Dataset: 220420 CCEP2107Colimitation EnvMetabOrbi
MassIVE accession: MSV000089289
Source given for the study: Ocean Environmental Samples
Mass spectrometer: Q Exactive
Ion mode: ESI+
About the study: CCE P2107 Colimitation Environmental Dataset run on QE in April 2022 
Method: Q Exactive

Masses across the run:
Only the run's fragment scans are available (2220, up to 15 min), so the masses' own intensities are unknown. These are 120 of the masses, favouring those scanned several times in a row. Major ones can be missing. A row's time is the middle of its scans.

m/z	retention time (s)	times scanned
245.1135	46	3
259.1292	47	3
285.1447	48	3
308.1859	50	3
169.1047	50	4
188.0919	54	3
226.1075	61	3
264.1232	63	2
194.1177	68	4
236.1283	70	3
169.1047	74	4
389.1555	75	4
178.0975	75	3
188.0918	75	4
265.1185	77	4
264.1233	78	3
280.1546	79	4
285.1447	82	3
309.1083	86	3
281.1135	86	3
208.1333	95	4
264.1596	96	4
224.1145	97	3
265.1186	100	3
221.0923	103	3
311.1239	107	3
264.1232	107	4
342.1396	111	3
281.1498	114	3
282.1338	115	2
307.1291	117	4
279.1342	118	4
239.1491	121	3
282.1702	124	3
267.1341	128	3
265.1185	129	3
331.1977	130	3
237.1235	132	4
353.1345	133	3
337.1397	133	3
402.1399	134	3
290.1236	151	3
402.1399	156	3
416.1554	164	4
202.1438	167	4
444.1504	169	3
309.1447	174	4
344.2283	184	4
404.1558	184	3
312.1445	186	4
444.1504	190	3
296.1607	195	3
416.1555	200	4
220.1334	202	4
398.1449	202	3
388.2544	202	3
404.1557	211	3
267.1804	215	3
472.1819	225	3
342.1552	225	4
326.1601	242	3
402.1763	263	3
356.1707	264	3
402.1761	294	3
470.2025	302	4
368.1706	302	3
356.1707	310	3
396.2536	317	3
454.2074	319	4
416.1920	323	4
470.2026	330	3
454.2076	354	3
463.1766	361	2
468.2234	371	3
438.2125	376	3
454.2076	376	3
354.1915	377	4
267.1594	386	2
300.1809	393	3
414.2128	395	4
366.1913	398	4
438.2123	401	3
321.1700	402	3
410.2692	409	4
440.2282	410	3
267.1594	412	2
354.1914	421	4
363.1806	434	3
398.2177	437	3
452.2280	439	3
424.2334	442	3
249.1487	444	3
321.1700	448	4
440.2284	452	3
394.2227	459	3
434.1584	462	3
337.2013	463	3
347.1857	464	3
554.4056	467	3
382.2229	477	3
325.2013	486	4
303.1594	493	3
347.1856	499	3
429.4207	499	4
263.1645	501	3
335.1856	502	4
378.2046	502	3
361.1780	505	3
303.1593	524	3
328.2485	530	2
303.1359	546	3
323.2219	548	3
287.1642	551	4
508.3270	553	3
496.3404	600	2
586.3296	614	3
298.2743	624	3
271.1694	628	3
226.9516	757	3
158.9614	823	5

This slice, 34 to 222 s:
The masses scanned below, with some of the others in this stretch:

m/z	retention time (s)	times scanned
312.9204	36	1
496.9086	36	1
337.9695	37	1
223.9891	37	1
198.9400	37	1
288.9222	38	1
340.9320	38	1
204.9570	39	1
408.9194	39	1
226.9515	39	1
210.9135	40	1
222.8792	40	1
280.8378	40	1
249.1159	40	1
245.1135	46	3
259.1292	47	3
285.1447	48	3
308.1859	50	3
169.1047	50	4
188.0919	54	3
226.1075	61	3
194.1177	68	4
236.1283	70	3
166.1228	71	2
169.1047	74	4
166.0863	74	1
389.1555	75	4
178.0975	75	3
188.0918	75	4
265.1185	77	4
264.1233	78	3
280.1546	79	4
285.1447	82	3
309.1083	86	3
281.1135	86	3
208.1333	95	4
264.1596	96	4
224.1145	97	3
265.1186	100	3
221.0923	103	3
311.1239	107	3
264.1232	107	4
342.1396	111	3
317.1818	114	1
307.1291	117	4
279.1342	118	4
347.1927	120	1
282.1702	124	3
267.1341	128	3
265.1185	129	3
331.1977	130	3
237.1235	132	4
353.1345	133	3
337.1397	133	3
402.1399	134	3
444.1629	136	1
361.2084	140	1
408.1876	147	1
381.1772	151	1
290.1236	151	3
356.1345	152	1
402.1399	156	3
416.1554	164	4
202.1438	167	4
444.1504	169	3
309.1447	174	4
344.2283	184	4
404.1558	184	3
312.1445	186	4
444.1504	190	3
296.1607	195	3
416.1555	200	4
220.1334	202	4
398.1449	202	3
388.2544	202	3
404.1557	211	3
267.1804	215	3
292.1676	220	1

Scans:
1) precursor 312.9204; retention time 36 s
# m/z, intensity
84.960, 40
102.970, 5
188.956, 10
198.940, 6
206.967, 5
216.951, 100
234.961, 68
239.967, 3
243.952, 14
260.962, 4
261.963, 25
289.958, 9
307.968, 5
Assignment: Likely inorganic or metal-containing ion.

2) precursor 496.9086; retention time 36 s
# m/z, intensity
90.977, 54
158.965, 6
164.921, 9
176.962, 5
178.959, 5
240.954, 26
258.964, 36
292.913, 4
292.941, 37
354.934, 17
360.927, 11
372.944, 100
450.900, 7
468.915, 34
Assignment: Likely inorganic or metal-containing ion. This scan alone may not settle the call.

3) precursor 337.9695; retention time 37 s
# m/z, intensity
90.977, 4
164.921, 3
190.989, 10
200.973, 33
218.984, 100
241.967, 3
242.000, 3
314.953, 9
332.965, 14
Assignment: Likely inorganic or metal-containing ion.

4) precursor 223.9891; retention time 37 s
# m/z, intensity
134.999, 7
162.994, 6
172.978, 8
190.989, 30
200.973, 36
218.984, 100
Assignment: Likely metal adduct ion.

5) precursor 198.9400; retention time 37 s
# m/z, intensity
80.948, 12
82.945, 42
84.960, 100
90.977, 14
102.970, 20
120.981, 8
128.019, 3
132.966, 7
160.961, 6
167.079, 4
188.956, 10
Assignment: Likely inorganic or metal-containing ion.

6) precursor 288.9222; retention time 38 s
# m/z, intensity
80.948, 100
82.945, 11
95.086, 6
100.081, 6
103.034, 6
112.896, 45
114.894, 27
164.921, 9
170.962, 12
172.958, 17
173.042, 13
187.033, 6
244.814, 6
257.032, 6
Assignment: Likely inorganic or metal-containing ion.

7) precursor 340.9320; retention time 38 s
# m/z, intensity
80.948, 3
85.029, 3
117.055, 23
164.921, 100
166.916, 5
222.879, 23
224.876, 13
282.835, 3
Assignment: Likely inorganic or metal-containing ion. This scan alone may not settle the call.

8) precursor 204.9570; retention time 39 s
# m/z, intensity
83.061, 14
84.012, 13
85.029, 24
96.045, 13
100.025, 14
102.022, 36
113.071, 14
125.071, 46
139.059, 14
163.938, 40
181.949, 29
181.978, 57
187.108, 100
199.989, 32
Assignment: Likely inorganic or metal-containing ion. This scan alone may not settle the call.

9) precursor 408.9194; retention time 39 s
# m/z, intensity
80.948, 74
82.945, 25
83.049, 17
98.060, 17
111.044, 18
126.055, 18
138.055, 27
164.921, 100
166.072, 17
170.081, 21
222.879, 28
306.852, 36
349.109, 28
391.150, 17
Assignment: Likely inorganic or metal-containing ion. This scan alone may not settle the call.

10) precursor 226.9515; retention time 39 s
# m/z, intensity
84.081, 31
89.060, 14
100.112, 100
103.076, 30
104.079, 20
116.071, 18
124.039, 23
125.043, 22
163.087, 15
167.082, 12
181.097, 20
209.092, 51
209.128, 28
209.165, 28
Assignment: Likely salt cluster ion. This scan alone may not settle the call.

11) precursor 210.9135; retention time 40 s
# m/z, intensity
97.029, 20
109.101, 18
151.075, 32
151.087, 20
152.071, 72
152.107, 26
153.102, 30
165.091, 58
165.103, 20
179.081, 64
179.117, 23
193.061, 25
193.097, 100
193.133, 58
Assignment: Formula: undetermined. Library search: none.

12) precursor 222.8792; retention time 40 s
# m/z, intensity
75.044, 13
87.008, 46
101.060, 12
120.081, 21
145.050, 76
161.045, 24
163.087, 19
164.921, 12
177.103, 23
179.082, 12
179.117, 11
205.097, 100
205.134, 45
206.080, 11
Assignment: Formula: undetermined. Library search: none.

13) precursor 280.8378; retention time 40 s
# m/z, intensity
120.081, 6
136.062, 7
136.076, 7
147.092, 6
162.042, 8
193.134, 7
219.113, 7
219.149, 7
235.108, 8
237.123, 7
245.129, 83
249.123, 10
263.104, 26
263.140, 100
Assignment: Likely inorganic or metal-containing ion. This scan alone may not settle the call.

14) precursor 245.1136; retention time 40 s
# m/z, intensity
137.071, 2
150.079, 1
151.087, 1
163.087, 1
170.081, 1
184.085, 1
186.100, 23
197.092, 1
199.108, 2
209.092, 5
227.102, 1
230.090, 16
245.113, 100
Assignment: Neutral losses: 2 H2O to 209.092. [M+H]+ of C10H16N2O5, probably Palythine, COC1=C(NCC(=O)O)CC(O)(CO)CC1=N. Likely class: Carboxylic acids and derivatives.
Chance of each structure for C10H16N2O5 [M+H]+: Palythine, COC1=C(NCC(=O)O)CC(O)(CO)CC1=N 0.79; other 0.21

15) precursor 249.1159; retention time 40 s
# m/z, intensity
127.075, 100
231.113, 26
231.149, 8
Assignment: Low-mass fragments fit 127.075 C7H11O2+. Formula candidates: C11H21O4S+ 0.12. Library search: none.

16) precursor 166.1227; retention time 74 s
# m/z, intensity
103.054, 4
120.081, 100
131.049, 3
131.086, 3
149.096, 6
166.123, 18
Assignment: Ion formula C10H16NO+; adduct and structure open.

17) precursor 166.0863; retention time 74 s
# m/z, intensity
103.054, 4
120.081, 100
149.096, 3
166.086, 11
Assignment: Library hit: Phenylalanine; C9H11NO2; [M+H]+; NC(Cc1ccccc1)C(=O)O. (Organic acids and derivatives / Carboxylic acids and derivatives)

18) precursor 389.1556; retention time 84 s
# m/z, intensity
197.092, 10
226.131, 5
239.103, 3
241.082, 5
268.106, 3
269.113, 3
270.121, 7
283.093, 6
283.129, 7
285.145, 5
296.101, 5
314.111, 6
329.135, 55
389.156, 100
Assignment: C16H25N2O9+; most likely C16H24N2O9 as [M+H]+. No structure assigned. Likely class: Carboxylic acids and derivatives.

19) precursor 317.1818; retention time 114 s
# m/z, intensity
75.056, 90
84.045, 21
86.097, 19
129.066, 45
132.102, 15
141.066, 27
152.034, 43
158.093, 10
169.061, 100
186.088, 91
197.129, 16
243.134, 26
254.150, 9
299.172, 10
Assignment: C13H25N4O5+; most likely C13H24N4O5 as [M+H]+. No structure assigned. Likely class: Carboxylic acids and derivatives.
Chance of each structure for C13H24N4O5 [M+H]+: Gly-Gln-Leu, CC(C)CC(NC(=O)C(CCC(N)=O)NC(=O)CN)C(=O)O 0.24; Gly-Gln-Ile, CCC(C)C(NC(=O)C(CCC(N)=O)NC(=O)CN)C(=O)O 0.04; other 0.72

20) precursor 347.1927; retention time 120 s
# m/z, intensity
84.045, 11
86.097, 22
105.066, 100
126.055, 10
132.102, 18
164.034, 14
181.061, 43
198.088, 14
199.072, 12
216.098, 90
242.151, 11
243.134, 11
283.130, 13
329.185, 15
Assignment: C14H27N4O6+; most likely C14H26N4O6 as [M+H]+. No structure assigned. Likely class: Carboxylic acids and derivatives.

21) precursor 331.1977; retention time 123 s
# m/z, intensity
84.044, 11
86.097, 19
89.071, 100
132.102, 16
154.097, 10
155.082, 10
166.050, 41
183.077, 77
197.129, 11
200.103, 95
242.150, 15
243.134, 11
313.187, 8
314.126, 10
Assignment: C14H27N4O5+; most likely C14H26N4O5 as [M+H]+. No structure assigned. Likely class: Polypeptides.

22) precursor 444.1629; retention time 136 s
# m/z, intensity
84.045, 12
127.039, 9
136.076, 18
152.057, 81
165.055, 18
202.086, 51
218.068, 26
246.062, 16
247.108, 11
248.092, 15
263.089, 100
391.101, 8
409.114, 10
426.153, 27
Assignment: C19H22N7O6+; most likely C19H21N7O6 as [M+H]+. No structure assigned. Likely class: Carboxylic acids and derivatives.

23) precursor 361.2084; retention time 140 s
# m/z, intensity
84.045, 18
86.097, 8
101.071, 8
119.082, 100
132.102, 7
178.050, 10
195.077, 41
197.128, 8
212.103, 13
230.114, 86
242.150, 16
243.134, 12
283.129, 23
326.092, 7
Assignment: C15H29N4O6+; most likely C15H28N4O6 as [M+H]+. No structure assigned.

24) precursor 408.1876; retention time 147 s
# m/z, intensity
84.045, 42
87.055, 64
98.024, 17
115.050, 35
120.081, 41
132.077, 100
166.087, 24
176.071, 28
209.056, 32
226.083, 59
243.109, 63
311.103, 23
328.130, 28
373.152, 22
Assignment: [M+H]+ of C18H25N5O6; probably Asn-Gln-Phe, NC(=O)CCC(NC(=O)C(N)CC(N)=O)C(=O)NC(Cc1ccccc1)C(=O)O or a near isomer. Likely class: Polypeptides.

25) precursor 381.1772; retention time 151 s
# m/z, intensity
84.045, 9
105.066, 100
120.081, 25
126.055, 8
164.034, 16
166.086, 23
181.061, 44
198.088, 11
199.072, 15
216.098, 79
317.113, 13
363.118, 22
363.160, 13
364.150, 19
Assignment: [M+H]+ of C17H24N4O6; a weak lead is Ser-Gln-Phe, NC(=O)CCC(NC(=O)C(N)CO)C(=O)NC(Cc1ccccc1)C(=O)O or something close to it. Likely class: Polypeptides.

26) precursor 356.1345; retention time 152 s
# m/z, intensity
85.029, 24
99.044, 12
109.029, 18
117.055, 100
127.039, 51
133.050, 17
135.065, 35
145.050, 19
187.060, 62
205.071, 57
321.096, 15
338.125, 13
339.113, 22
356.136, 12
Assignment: Ion formula C16H22NO8+; adduct and structure open.

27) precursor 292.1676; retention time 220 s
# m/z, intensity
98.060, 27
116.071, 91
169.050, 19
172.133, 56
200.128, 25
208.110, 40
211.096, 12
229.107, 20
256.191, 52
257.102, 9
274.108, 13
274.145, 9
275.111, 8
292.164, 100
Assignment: Tentative composition C15H22N3O3+.

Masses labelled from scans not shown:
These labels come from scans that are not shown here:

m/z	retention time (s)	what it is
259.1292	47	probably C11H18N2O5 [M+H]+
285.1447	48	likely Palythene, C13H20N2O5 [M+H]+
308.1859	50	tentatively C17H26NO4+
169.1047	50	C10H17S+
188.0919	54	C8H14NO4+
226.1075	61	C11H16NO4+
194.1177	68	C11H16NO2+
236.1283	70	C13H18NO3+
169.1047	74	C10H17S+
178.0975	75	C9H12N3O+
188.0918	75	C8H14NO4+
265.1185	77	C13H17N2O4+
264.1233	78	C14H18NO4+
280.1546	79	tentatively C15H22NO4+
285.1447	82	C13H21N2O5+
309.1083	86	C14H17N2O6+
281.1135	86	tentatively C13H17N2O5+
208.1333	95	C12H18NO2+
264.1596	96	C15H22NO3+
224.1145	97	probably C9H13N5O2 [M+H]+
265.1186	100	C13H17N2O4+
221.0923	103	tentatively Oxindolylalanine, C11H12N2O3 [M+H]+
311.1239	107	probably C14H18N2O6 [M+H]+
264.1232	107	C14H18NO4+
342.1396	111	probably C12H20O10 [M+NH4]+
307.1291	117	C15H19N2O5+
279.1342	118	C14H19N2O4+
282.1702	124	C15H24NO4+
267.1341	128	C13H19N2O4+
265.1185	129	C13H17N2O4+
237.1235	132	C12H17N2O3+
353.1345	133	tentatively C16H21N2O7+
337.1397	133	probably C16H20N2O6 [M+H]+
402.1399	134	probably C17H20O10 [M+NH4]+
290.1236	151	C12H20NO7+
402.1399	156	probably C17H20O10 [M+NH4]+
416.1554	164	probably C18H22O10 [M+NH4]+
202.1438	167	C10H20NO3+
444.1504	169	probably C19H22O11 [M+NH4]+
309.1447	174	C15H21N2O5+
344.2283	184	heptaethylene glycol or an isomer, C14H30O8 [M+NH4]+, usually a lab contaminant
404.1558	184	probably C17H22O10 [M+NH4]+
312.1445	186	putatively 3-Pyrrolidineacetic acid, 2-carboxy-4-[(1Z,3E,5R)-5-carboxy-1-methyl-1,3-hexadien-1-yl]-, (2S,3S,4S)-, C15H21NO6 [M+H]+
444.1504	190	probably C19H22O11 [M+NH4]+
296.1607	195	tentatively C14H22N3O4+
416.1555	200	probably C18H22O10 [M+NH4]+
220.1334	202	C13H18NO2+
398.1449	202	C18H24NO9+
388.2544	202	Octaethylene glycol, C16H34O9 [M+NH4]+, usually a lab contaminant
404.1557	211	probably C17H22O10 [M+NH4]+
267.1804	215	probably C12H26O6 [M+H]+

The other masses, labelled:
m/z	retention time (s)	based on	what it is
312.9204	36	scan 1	probably an inorganic or metal-containing ion
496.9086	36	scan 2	probably an inorganic or metal-containing ion
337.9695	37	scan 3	probably an inorganic or metal-containing ion
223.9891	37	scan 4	probably a metal adduct ion
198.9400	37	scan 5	probably an inorganic or metal-containing ion
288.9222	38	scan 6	probably an inorganic or metal-containing ion
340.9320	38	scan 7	probably an inorganic or metal-containing ion
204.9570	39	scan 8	probably an inorganic or metal-containing ion
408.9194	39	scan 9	probably an inorganic or metal-containing ion
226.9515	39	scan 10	probably a salt cluster ion
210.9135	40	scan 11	no label
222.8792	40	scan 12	no label
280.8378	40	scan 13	probably an inorganic or metal-containing ion
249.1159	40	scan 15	no label
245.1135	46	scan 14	likely Palythine, C10H16N2O5 [M+H]+
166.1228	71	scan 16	C10H16NO+
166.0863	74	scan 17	putatively Phenylalanine, C9H11NO2 [M+H]+
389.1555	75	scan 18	probably C16H24N2O9 [M+H]+
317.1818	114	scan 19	probably C13H24N4O5 [M+H]+
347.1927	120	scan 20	probably C14H26N4O6 [M+H]+
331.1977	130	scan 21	probably C14H26N4O5 [M+H]+
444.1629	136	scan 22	probably C19H21N7O6 [M+H]+
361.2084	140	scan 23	probably C15H28N4O6 [M+H]+
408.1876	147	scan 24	likely Asn-Gln-Phe or an isomer, C18H25N5O6 [M+H]+
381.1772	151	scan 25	tentatively Ser-Gln-Phe or an isomer, C17H24N4O6 [M+H]+
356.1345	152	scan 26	C16H22NO8+
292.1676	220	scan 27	tentatively C15H22N3O3+